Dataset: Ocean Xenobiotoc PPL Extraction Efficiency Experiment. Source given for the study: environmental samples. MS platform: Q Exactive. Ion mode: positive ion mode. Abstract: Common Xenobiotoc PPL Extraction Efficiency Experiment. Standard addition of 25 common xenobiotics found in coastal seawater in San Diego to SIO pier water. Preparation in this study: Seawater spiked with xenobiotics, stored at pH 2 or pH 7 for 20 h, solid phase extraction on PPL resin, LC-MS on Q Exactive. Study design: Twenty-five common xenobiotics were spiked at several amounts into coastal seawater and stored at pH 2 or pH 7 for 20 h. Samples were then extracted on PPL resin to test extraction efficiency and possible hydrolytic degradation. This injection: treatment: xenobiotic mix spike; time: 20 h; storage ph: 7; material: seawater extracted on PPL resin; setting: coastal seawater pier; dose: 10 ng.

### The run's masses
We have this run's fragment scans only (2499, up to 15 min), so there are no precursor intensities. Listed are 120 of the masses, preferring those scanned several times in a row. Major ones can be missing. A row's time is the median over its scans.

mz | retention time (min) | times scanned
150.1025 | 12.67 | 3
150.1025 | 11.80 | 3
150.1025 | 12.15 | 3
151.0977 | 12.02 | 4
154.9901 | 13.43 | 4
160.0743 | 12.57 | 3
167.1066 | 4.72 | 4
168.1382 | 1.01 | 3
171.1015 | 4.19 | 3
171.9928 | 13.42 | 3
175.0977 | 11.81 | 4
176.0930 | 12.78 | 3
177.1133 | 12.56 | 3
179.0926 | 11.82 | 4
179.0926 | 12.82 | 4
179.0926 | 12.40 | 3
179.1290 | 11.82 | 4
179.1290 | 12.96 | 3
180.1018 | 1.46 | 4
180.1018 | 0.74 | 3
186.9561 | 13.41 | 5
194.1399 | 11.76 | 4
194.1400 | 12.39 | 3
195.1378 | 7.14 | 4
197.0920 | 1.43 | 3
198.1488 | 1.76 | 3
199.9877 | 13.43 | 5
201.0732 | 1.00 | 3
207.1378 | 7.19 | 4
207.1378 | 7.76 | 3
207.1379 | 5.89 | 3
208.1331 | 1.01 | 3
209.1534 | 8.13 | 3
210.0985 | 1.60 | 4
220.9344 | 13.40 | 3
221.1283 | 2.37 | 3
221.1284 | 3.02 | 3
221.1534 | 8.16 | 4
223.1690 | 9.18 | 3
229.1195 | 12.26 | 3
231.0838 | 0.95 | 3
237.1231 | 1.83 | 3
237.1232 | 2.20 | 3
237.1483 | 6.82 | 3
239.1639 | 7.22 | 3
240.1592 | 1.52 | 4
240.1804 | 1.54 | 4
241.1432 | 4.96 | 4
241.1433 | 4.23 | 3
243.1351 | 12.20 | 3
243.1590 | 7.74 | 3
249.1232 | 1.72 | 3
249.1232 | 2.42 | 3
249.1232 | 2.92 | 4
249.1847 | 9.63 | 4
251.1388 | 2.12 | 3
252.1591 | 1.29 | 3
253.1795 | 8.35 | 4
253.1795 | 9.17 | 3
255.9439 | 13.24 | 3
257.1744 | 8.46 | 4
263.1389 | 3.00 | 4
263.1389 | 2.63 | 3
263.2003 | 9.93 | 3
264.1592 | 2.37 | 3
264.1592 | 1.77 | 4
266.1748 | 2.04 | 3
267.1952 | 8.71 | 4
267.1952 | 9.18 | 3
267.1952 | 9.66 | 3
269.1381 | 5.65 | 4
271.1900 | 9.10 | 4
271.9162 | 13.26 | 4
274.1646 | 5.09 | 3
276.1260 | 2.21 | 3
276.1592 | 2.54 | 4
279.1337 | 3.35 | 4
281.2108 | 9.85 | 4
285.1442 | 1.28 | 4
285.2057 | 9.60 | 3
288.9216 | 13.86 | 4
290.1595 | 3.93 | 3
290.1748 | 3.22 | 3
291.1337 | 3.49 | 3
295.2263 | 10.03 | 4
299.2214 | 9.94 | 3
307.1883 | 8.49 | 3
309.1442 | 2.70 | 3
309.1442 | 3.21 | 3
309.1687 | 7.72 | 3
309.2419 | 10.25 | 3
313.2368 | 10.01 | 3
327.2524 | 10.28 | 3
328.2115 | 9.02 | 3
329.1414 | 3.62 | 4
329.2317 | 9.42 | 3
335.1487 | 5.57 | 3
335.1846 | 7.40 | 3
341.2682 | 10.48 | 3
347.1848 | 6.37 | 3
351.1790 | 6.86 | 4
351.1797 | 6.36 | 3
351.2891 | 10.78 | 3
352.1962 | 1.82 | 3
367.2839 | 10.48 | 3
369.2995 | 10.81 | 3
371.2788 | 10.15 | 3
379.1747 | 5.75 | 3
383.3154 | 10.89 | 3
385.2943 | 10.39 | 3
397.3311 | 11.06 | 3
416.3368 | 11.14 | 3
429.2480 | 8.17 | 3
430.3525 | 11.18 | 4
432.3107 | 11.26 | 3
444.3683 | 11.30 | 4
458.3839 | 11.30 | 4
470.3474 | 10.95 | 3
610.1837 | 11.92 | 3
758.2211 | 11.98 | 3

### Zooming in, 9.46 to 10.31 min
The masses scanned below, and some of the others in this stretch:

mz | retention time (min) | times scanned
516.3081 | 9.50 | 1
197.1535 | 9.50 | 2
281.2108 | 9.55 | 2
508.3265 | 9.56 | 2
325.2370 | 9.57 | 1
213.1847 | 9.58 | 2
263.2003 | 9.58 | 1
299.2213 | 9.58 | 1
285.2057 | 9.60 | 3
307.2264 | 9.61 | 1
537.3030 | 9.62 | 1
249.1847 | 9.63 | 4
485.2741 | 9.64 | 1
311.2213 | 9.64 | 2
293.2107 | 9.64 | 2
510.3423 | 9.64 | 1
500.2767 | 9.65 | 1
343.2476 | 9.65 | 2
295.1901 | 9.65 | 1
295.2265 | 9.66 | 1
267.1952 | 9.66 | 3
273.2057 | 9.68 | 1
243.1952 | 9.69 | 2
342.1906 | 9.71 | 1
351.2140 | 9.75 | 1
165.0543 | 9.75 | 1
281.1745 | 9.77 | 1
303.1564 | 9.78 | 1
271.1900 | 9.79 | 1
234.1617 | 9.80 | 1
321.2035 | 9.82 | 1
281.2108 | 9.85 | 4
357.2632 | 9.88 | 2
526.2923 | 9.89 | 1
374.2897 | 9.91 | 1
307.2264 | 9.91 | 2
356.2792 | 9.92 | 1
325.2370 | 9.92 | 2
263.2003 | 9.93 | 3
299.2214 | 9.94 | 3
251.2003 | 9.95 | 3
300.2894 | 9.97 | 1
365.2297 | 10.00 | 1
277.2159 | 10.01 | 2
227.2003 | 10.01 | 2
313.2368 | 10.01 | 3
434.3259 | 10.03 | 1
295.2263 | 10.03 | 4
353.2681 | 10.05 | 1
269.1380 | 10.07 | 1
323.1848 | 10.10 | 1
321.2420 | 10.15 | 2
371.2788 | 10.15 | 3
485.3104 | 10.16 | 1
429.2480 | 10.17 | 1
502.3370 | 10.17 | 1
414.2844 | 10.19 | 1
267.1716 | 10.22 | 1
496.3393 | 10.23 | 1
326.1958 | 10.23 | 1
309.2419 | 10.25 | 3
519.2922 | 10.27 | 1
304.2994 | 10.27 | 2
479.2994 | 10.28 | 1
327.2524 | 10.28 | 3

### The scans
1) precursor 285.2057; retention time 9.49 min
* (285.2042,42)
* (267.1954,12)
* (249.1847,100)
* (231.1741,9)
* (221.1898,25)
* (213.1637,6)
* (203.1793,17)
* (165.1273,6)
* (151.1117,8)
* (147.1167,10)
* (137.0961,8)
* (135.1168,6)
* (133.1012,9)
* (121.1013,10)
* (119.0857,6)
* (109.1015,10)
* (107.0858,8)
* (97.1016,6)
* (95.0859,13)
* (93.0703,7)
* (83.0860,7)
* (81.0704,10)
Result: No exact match. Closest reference: FA 18:2;O3 ([M+H-H2O]+ 311.2217), shifted by -26.0157 (-C2H2). Ion formula C16H29O4+. The link is tentative.
Assigned peaks:
81.0704 = C6H9+
83.0860 = C6H11+
93.0703 = C7H9+
95.0859 = C7H11+
97.1016 = C7H13+
107.0858 = C8H11+
109.1015 = C8H13+
119.0857 = C9H11+
135.1168 = C10H15+
137.0961 = C9H13O+
147.1167 = C11H15+
151.1117 = C10H15O+
165.1273 = C11H17O+
203.1793 = C15H23+
213.1637 = C16H21+
231.1741 = C16H23O+ (3 H2O lost)
249.1847 = C16H25O2+ (2 H2O lost)
267.1954 = C16H27O3+ (H2O lost)
285.2042 = precursor

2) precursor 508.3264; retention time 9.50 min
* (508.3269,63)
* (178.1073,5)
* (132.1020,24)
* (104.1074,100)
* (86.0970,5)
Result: [M+H]+ of C28H45NO7; probably CCC=CCC=CCC=CCC=CCC=CCC(=O)OCC(O)COC(OCC[N+](C)(C)C)C(=O)[O-] or a near isomer.
Assigned peaks:
86.0970 = C5H12N+
104.1074 = C5H14NO+
132.1020 = C6H14NO2+
178.1073 = C7H16NO4+
508.3269 = precursor

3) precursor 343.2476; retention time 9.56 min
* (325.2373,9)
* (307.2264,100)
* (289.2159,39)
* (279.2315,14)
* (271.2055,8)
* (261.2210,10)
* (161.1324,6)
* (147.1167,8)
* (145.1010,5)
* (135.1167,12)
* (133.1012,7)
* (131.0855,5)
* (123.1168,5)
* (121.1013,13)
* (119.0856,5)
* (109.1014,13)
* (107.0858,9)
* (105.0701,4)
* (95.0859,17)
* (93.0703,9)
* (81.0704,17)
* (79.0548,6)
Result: Ion C19H35O5+, likely [M+H]+ of C19H34O5; structure open.
Candidates for C19H34O5 [M+H]+, with the chance of each:
8-oxononadecanedioic acid, O=C(O)CCCCCCCCCCC(=O)CCCCCCC(=O)O: 0.07
10-oxononadecanedioic acid, O=C(O)CCCCCCCCC(=O)CCCCCCCCC(=O)O (in silico): 0.07
2,2,14,14-tetramethyl-8-oxopentadecanedioic acid, CC(C)(CCCCCC(=O)CCCCCC(C)(C)C(=O)O)C(=O)O: 0.03
other: 0.83
Assigned peaks:
79.0548 = C6H7+
81.0704 = C6H9+
93.0703 = C7H9+
95.0859 = C7H11+
105.0701 = C8H9+
107.0858 = C8H11+
109.1014 = C8H13+
119.0856 = C9H11+
123.1168 = C9H15+
131.0855 = C10H11+
135.1167 = C10H15+
145.1010 = C11H13+
147.1167 = C11H15+
161.1324 = C12H17+
261.2210 = C18H29O+
271.2055 = C19H27O+
279.2315 = C18H31O2+ (CH2O2 + H2O lost)
289.2159 = C19H29O2+ (3 H2O lost)
325.2373 = C19H33O4+ (H2O lost)

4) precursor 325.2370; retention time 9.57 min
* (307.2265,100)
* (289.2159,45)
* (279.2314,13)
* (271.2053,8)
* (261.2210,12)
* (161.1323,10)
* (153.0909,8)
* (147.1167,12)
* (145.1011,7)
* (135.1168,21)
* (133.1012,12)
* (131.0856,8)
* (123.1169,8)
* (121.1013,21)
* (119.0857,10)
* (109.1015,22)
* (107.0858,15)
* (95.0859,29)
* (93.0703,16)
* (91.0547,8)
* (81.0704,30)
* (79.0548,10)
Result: The ion is C19H33O4+.
Assigned peaks:
79.0548 = C6H7+
81.0704 = C6H9+
91.0547 = C7H7+
93.0703 = C7H9+
95.0859 = C7H11+
107.0858 = C8H11+
109.1015 = C8H13+
119.0857 = C9H11+
123.1169 = C9H15+
131.0856 = C10H11+
135.1168 = C10H15+
145.1011 = C11H13+
147.1167 = C11H15+
153.0909 = C9H13O2+
161.1323 = C12H17+
261.2210 = C18H29O+ (CH2O2 + H2O lost)
271.2053 = C19H27O+ (3 H2O lost)
289.2159 = C19H29O2+ (2 H2O lost)
307.2265 = C19H31O3+ (H2O lost)

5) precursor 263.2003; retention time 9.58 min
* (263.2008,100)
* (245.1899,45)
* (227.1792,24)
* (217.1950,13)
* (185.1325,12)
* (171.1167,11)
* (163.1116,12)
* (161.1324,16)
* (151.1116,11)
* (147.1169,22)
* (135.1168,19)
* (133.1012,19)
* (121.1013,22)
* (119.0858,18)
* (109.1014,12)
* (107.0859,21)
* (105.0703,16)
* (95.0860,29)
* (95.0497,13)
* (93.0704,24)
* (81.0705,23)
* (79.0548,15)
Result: The ion is C17H27O2+. May be an in-source fragment.
Assigned peaks:
79.0548 = C6H7+
81.0705 = C6H9+
93.0704 = C7H9+
95.0497 = C6H7O+
95.0860 = C7H11+
105.0703 = C8H9+
107.0859 = C8H11+
109.1014 = C8H13+
119.0858 = C9H11+
135.1168 = C10H15+
147.1169 = C11H15+
151.1116 = C10H15O+
161.1324 = C12H17+
163.1116 = C11H15O+
185.1325 = C14H17+
217.1950 = C16H25+ (CH2O2 lost)
227.1792 = C17H23+ (2 H2O lost)
245.1899 = C17H25O+ (H2O lost)
263.2008 = precursor

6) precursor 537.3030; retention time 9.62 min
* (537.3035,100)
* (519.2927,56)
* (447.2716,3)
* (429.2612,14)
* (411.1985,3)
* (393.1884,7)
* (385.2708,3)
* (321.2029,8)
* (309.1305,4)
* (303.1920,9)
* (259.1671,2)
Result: Ion C27H46NaO9+, likely [M+Na]+ of C27H46O9; structure open.
Assigned peaks:
259.1671 = C15H24NaO2+
309.1305 = C14H22NaO6+
393.1884 = C19H30NaO7+
429.2612 = C24H38NaO5+
447.2716 = C24H40NaO6+ (C3H6O3 lost)
519.2927 = C27H44NaO8+ (H2O lost)
537.3035 = precursor

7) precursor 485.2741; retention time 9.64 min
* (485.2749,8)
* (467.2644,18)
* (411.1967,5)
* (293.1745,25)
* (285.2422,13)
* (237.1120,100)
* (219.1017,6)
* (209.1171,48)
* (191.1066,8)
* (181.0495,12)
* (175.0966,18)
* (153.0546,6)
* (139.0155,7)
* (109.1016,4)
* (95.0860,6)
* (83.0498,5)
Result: Tentative composition C25H41O9+.
Assigned peaks:
83.0498 = C5H7O+
95.0860 = C7H11+
109.1016 = C8H13+
153.0546 = C8H9O3+
175.0966 = C8H15O4+
181.0495 = C9H9O4+
191.1066 = C12H15O2+
209.1171 = C12H17O3+
219.1017 = C13H15O3+
237.1120 = C13H17O4+
285.2422 = C17H33O3+
293.1745 = C17H25O4+
467.2644 = C25H39O8+ (H2O lost)
485.2749 = precursor

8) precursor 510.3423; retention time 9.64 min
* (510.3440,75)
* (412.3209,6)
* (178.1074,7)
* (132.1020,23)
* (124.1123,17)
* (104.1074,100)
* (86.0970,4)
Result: [M+H]+ of C28H47NO7; probably LDGCC 18:4, CCC=CCC=CCC=CCC=CCCCCC(=O)OCC(O)COC(OCC[N+](C)(C)C)C(=O)[O-] or a near isomer.
Assigned peaks:
86.0970 = C5H12N+
104.1074 = C5H14NO+
124.1123 = C8H14N+
132.1020 = C6H14NO2+
178.1074 = C7H16NO4+
412.3209 = C27H42NO2+
510.3440 = precursor

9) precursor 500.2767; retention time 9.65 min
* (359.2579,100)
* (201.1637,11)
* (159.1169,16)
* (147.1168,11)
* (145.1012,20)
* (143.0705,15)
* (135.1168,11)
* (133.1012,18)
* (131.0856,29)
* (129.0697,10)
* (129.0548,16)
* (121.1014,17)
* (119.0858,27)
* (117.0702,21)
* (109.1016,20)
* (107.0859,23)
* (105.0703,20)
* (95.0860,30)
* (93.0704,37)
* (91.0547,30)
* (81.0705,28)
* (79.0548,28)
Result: Level 3: LPE 20:5 | C25H42NO7P | [M+H]+.
Assigned peaks:
79.0548 = C6H7+
81.0705 = C6H9+
91.0547 = C7H7+
93.0704 = C7H9+
95.0860 = C7H11+
105.0703 = C8H9+
107.0859 = C8H11+
109.1016 = C8H13+
117.0702 = C9H9+
119.0858 = C9H11+
129.0548 = C6H9O3+
129.0697 = C10H9+
131.0856 = C10H11+
135.1168 = C10H15+
143.0705 = C7H11O3+
145.1012 = C11H13+
147.1168 = C11H15+
159.1169 = C12H15+
201.1637 = C15H21+
359.2579 = C23H35O3+

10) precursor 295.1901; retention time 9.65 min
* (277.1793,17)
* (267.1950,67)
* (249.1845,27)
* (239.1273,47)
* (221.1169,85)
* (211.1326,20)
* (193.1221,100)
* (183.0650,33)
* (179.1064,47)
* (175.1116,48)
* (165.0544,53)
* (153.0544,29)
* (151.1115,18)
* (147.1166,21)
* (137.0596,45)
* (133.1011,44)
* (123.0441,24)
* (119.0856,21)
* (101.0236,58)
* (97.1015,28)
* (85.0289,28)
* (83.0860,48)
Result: The ion is C17H27O4+.
Assigned peaks:
83.0860 = C6H11+
85.0289 = C4H5O2+
97.1015 = C7H13+
101.0236 = C4H5O3+
119.0856 = C9H11+
123.0441 = C7H7O2+
137.0596 = C8H9O2+
147.1166 = C11H15+
151.1115 = C10H15O+
153.0544 = C8H9O3+
165.0544 = C9H9O3+
175.1116 = C12H15O+
179.1064 = C11H15O2+
183.0650 = C9H11O4+
193.1221 = C12H17O2+
211.1326 = C12H19O3+ (C5H8O lost)
221.1169 = C13H17O3+ (C4H10O lost)
239.1273 = C13H19O4+ (C4H8 lost)
249.1845 = C16H25O2+ (CH2O2 lost)
267.1950 = C16H27O3+ (CO lost)

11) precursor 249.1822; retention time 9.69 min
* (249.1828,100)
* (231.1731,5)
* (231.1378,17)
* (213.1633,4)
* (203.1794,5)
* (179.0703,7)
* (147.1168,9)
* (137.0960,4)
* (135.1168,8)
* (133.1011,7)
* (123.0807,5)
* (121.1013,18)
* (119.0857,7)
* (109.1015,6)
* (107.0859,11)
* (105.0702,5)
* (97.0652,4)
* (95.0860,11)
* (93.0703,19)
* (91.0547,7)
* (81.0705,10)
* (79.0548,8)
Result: Tentative composition C14H26NaO2+.
Assigned peaks:
79.0548 = C6H7+
81.0705 = C6H9+
91.0547 = C7H7+
93.0703 = C7H9+
95.0860 = C7H11+
97.0652 = C6H9O+
105.0702 = C8H9+
107.0859 = C8H11+
109.1015 = C8H13+
119.0857 = C9H11+
135.1168 = C10H15+
137.0960 = C9H13O+
147.1168 = C11H15+
231.1731 = C14H24NaO+ (H2O lost)
249.1828 = precursor

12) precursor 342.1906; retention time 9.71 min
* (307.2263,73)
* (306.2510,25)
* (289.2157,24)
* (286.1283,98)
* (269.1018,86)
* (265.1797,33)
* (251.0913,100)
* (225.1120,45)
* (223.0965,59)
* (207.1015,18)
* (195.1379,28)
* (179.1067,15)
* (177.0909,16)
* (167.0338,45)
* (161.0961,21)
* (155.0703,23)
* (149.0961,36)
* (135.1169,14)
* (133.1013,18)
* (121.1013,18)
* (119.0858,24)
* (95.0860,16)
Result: The ion is C17H28NO6+. This scan alone may not settle the call.
Assigned peaks:
95.0860 = C7H11+
119.0858 = C9H11+
135.1169 = C10H15+
149.0961 = C10H13O+
155.0703 = C8H11O3+
161.0961 = C11H13O+
167.0338 = C8H7O4+
177.0909 = C11H13O2+
179.1067 = C11H15O2+
195.1379 = C12H19O2+
207.1015 = C12H15O3+
223.0965 = C12H15O4+
225.1120 = C12H17O4+
265.1797 = C16H25O3+ (CH3NO3 lost)
269.1018 = C13H17O6+ (C4H11N lost)
286.1283 = C13H20NO6+ (C4H8 lost)

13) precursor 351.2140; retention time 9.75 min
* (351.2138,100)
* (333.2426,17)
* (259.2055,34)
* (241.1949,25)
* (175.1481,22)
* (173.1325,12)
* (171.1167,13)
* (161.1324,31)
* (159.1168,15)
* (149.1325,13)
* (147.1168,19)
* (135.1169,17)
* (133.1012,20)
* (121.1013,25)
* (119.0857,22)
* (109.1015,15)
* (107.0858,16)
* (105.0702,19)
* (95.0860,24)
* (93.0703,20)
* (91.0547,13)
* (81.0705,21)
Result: Ion C18H32NaO5+, likely [M+Na]+ of C18H32O5; structure open. Another ion of the same compound would help confirm this.
Assigned peaks:
81.0705 = C6H9+
91.0547 = C7H7+
93.0703 = C7H9+
95.0860 = C7H11+
105.0702 = C8H9+
107.0858 = C8H11+
109.1015 = C8H13+
119.0857 = C9H11+
135.1169 = C10H15+
147.1168 = C11H15+
149.1325 = C11H17+
159.1168 = C12H15+
161.1324 = C12H17+
171.1167 = C13H15+
173.1325 = C13H17+
175.1481 = C13H19+
259.2055 = C18H27O+
351.2138 = precursor

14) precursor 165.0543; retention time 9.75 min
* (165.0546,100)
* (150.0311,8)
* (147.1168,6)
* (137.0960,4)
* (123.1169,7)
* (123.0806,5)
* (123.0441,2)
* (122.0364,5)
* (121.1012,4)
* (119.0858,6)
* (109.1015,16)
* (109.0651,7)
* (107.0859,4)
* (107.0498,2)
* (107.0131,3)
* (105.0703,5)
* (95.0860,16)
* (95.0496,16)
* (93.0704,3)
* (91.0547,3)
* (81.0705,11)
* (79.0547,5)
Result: The ion is C9H9O3+.

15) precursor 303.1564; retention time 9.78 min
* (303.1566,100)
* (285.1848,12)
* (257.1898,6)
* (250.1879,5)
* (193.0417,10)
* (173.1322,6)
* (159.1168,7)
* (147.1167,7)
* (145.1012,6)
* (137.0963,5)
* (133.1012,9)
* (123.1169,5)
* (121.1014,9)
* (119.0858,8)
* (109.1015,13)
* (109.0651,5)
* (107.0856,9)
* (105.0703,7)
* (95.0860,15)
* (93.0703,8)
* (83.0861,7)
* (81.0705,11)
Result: Ion C16H24NaO4+, likely [M+Na]+ of C16H24O4; structure open. Another ion of the same compound would help confirm this.
Assigned peaks:
81.0705 = C6H9+
83.0861 = C6H11+
93.0703 = C7H9+
95.0860 = C7H11+
105.0703 = C8H9+
107.0856 = C8H11+
109.0651 = C7H9O+
109.1015 = C8H13+
119.0858 = C9H11+
123.1169 = C9H15+
137.0963 = C9H13O+
145.1012 = C11H13+
147.1167 = C11H15+
159.1168 = C12H15+
173.1322 = C13H17+
303.1566 = precursor

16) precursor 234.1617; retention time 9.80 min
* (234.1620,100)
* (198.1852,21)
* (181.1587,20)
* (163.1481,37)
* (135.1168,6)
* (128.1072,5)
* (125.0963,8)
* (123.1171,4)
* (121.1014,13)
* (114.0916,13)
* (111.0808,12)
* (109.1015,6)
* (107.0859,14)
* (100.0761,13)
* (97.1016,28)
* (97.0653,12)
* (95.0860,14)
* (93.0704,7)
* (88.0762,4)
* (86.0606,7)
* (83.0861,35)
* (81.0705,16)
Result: Tentative composition C12H25ClNO+.
Assigned peaks:
81.0705 = C6H9+
83.0861 = C6H11+
86.0606 = C4H8NO+
88.0762 = C4H10NO+
93.0704 = C7H9+
95.0860 = C7H11+
97.0653 = C6H9O+
97.1016 = C7H13+
100.0761 = C5H10NO+
107.0859 = C8H11+
109.1015 = C8H13+
111.0808 = C7H11O+
114.0916 = C6H12NO+
123.1171 = C9H15+
125.0963 = C8H13O+
128.1072 = C7H14NO+
198.1852 = C12H24NO+ (HCl lost)
234.1620 = precursor

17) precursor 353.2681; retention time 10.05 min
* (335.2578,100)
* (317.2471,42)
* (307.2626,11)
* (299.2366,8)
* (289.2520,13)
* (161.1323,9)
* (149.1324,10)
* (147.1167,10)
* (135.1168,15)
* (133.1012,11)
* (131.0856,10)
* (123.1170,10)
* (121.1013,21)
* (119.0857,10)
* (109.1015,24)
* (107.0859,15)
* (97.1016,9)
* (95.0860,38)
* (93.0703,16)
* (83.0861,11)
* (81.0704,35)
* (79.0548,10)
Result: Ion C21H37O4+, likely [M+H]+ of C21H36O4; structure open.
Assigned peaks:
79.0548 = C6H7+
81.0704 = C6H9+
83.0861 = C6H11+
93.0703 = C7H9+
95.0860 = C7H11+
97.1016 = C7H13+
107.0859 = C8H11+
109.1015 = C8H13+
119.0857 = C9H11+
123.1170 = C9H15+
131.0856 = C10H11+
135.1168 = C10H15+
147.1167 = C11H15+
149.1324 = C11H17+
161.1323 = C12H17+
299.2366 = C21H31O+ (3 H2O lost)
335.2578 = C21H35O3+ (H2O lost)

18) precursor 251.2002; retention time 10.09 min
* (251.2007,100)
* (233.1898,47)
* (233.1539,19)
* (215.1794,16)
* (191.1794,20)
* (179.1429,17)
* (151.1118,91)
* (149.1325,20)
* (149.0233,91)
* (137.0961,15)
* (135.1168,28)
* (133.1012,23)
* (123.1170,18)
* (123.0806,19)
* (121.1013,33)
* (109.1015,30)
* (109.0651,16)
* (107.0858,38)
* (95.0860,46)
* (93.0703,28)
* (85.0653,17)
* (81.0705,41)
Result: The ion is C16H27O2+.
Assigned peaks:
81.0705 = C6H9+
85.0653 = C5H9O+
93.0703 = C7H9+
95.0860 = C7H11+
107.0858 = C8H11+
109.0651 = C7H9O+
109.1015 = C8H13+
123.1170 = C9H15+
135.1168 = C10H15+
137.0961 = C9H13O+
149.1325 = C11H17+
151.1118 = C10H15O+
179.1429 = C12H19O+ (C4H8O lost)
191.1794 = C14H23+ (C2H4O2 lost)
215.1794 = C16H23+ (2 H2O lost)
233.1898 = C16H25O+ (H2O lost)
251.2007 = precursor

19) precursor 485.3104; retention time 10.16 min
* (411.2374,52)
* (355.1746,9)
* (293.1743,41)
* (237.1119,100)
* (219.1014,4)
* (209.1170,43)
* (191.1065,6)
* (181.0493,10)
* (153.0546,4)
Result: Ion C26H45O8+, likely [M+H]+ of C26H44O8; structure open. Class: Carboxylic acids and derivatives.
Candidates for C26H44O8 [M+H]+, with the chance of each:
tetrabutyl cyclohexane-1,2,4,5-tetracarboxylate, CCCCOC(=O)C1CC(C(=O)OCCCC)C(C(=O)OCCCC)CC1C(=O)OCCCC: 0.20
CC(C)COC(=O)C1CC(C(=O)OCC(C)C)C(C(=O)OCC(C)C)CC1C(=O)OCC(C)C: 0.16
tetrabutyl cyclohexane-1,1,2,2-tetracarboxylate, CCCCOC(=O)C1(C(=O)OCCCC)CCCCC1(C(=O)OCCCC)C(=O)OCCCC: 0.04
CC(C)COC(=O)C1(C(=O)OCC(C)C)CCCCC1(C(=O)OCC(C)C)C(=O)OCC(C)C: 0.03
other: 0.57
Assigned peaks:
153.0546 = C8H9O3+
181.0493 = C9H9O4+
191.1065 = C12H15O2+
209.1170 = C12H17O3+
219.1014 = C13H15O3+
237.1119 = C13H17O4+
411.2374 = C22H35O7+ (C4H10O lost)

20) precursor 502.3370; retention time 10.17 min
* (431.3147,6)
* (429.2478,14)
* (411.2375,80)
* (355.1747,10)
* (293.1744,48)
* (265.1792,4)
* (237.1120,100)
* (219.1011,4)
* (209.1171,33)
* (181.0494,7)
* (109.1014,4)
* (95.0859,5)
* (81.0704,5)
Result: Comes out with scan 19, and together they fit one molecule, C26H44O8, as [M+H]+ there and [M+NH4]+ here. That would make the ion C26H48NO8+.

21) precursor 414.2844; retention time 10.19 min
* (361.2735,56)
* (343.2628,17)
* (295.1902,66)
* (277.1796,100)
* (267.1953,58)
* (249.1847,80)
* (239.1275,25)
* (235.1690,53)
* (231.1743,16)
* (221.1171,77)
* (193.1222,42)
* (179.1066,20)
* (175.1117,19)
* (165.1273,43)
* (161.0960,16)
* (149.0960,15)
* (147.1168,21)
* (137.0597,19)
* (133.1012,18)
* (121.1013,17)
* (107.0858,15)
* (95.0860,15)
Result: Ion C22H40NO6+, likely [M+NH4]+ of C22H36O6; structure open.
Assigned peaks:
95.0860 = C7H11+
107.0858 = C8H11+
137.0597 = C8H9O2+
147.1168 = C11H15+
149.0960 = C10H13O+
161.0960 = C11H13O+
165.1273 = C11H17O+
175.1117 = C12H15O+
179.1066 = C11H15O2+
193.1222 = C12H17O2+
221.1171 = C13H17O3+
235.1690 = C15H23O2+
239.1275 = C13H19O4+
249.1847 = C16H25O2+
267.1953 = C16H27O3+
295.1902 = C17H27O4+

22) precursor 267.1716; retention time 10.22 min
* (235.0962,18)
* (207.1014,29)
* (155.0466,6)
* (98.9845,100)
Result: Tentatively Tributyl phosphate, CCCCOP(=O)(OCCCC)OCCCC (C12H27O4P, [M+H]+). Class: Organic phosphoric acids and derivatives.
Candidates for C12H27O4P [M+H]+, with the chance of each:
Tributyl phosphate, CCCCOP(=O)(OCCCC)OCCCC: 0.63
Triisobutyl phosphate, CC(C)COP(=O)(OCC(C)C)OCC(C)C: 0.08
other: 0.29
Assigned peaks:
98.9845 = H4O4P+
155.0466 = C4H12O4P+

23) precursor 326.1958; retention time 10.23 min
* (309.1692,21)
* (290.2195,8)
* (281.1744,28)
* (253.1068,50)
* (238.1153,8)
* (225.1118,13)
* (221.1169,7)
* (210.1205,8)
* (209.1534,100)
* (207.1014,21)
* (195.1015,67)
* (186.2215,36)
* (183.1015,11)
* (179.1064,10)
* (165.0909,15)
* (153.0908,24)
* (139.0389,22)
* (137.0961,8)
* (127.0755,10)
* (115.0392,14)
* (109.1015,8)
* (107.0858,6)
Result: Ion C17H28NO5+, likely [M+NH4]+ of C17H24O5; structure open.
Assigned peaks:
107.0858 = C8H11+
109.1015 = C8H13+
115.0392 = C5H7O3+
127.0755 = C7H11O2+
137.0961 = C9H13O+
139.0389 = C7H7O3+
153.0908 = C9H13O2+
165.0909 = C10H13O2+
179.1064 = C11H15O2+
183.1015 = C10H15O3+
195.1015 = C11H15O3+
207.1014 = C12H15O3+
209.1534 = C13H21O2+
221.1169 = C13H17O3+
225.1118 = C12H17O4+
253.1068 = C13H17O5+ (C4H11N lost)
281.1744 = C16H25O4+ (CH3NO lost)

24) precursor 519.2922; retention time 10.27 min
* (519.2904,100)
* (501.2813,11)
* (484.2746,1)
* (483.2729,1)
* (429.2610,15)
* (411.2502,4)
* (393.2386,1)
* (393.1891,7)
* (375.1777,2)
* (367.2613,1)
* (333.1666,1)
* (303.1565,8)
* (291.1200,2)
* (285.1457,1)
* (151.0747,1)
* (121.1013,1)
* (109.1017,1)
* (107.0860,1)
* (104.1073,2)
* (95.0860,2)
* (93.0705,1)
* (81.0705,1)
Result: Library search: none. Formula: undetermined. By mass alone: 109.1017 C8H13+, 107.0860 C8H11+, 104.1073 C5H14NO+, 95.0860 C7H11+, 93.0705 C7H9+.

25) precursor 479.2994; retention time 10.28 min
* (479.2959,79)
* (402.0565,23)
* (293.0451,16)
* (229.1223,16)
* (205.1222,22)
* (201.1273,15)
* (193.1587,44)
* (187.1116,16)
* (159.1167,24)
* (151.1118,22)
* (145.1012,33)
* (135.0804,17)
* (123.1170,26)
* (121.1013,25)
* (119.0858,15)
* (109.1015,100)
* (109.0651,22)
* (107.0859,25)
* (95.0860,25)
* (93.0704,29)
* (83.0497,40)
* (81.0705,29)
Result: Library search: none. Candidate ion formulas, none certain: C27H43O7+ 0.71. Assuming C27H43O7+: assigned product ions: 229.1223 C15H17O2+, 205.1222 C13H17O2+, 201.1273 C14H17O+, 193.1587 C13H21O+, 187.1116 C13H15O+, 159.1167 C12H15+, 151.1118 C10H15O+, 145.1012 C11H13+, 135.0804 C9H11O+, 123.1170 C9H15+, 119.0858 C9H11+, 109.1015 C8H13+, 109.0651 C7H9O+, 107.0859 C8H11+, 95.0860 C7H11+, 93.0704 C7H9+, 83.0497 C5H7O+, 81.0705 C6H9+.

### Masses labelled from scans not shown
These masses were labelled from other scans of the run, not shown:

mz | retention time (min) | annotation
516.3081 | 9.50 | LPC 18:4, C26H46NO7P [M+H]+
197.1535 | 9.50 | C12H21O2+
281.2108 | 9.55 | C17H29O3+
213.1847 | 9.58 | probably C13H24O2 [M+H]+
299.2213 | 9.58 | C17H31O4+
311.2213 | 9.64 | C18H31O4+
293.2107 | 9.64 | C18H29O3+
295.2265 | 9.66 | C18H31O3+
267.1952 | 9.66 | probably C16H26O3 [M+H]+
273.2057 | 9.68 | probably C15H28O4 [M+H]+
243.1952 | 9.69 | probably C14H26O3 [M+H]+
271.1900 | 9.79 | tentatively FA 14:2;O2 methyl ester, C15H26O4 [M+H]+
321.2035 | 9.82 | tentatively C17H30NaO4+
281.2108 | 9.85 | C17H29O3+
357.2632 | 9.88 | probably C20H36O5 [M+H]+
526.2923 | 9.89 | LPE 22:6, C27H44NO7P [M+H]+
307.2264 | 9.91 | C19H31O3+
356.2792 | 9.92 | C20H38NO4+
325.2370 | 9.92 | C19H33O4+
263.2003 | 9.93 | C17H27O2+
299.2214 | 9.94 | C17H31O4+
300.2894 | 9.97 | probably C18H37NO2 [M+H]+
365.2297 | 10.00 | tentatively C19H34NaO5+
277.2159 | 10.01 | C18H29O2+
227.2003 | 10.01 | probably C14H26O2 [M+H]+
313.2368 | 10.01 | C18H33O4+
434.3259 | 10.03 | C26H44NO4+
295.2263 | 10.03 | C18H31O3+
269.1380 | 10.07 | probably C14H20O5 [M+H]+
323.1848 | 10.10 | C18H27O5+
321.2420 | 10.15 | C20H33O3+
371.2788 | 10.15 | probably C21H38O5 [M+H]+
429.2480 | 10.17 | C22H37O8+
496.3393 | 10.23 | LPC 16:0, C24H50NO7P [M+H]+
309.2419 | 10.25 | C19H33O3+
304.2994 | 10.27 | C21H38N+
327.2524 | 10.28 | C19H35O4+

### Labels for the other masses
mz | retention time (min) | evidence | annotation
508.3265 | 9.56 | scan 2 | likely CCC=CCC=CCC=CCC=CCC=CCC(=O)OCC(O)COC(OCC[N+](C)(C)C)C(=O)[O-] or an isomer, C28H45NO7 [M+H]+
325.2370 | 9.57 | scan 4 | C19H33O4+
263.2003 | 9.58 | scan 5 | C17H27O2+
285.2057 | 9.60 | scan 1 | C16H29O4+
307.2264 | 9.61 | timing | probably [M+H-2H2O]+ of the molecule that gives 343.2476 (C19H34O5)
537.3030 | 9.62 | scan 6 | probably C27H46O9 [M+Na]+
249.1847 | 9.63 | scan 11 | tentatively C14H26NaO2+
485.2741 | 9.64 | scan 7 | tentatively C25H41O9+
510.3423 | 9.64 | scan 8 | likely LDGCC 18:4 or an isomer, C28H47NO7 [M+H]+
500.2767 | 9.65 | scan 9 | LPE 20:5, C25H42NO7P [M+H]+
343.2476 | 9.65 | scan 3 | probably C19H34O5 [M+H]+
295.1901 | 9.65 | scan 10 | C17H27O4+
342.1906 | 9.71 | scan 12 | probably C17H28NO6+
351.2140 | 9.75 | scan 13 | probably C18H32O5 [M+Na]+
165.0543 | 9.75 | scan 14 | probably C9H9O3+
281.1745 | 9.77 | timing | probably [M+H]+ of the molecule that gives 303.1564 (C16H24O4)
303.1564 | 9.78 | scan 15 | probably C16H24O4 [M+Na]+
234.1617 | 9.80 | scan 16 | tentatively C12H25ClNO+
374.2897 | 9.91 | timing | probably [M+NH4]+ of the molecule that gives 357.2632 (C20H36O5)
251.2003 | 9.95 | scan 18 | C16H27O2+
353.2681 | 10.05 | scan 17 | probably C21H36O4 [M+H]+
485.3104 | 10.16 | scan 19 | probably C26H44O8 [M+H]+
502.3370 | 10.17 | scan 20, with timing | probably [M+NH4]+ of the molecule that gives 485.3104 (C26H44O8)
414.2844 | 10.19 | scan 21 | probably C22H36O6 [M+NH4]+
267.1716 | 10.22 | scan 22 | tentatively Tributyl phosphate, C12H27O4P [M+H]+, usually a lab contaminant
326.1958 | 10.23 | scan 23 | probably C17H24O5 [M+NH4]+
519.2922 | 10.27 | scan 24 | not assigned
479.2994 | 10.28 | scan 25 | not assigned

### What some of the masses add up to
- At 9.65 min, 2 masses probably come from one molecule, C19H34O5: 343.2476 [M+H]+ and 307.2264 [M+H-2H2O]+.
- At 9.78 min, 2 masses probably come from one molecule, C16H24O4: 303.1564 [M+Na]+ and 281.1745 [M+H]+.
- At 9.88 min, 2 masses probably come from one molecule, C20H36O5: 357.2632 [M+H]+ and 374.2897 [M+NH4]+.
- At 10.16 min, 2 masses probably come from one molecule, C26H44O8: 485.3104 [M+H]+ and 502.3370 [M+NH4]+.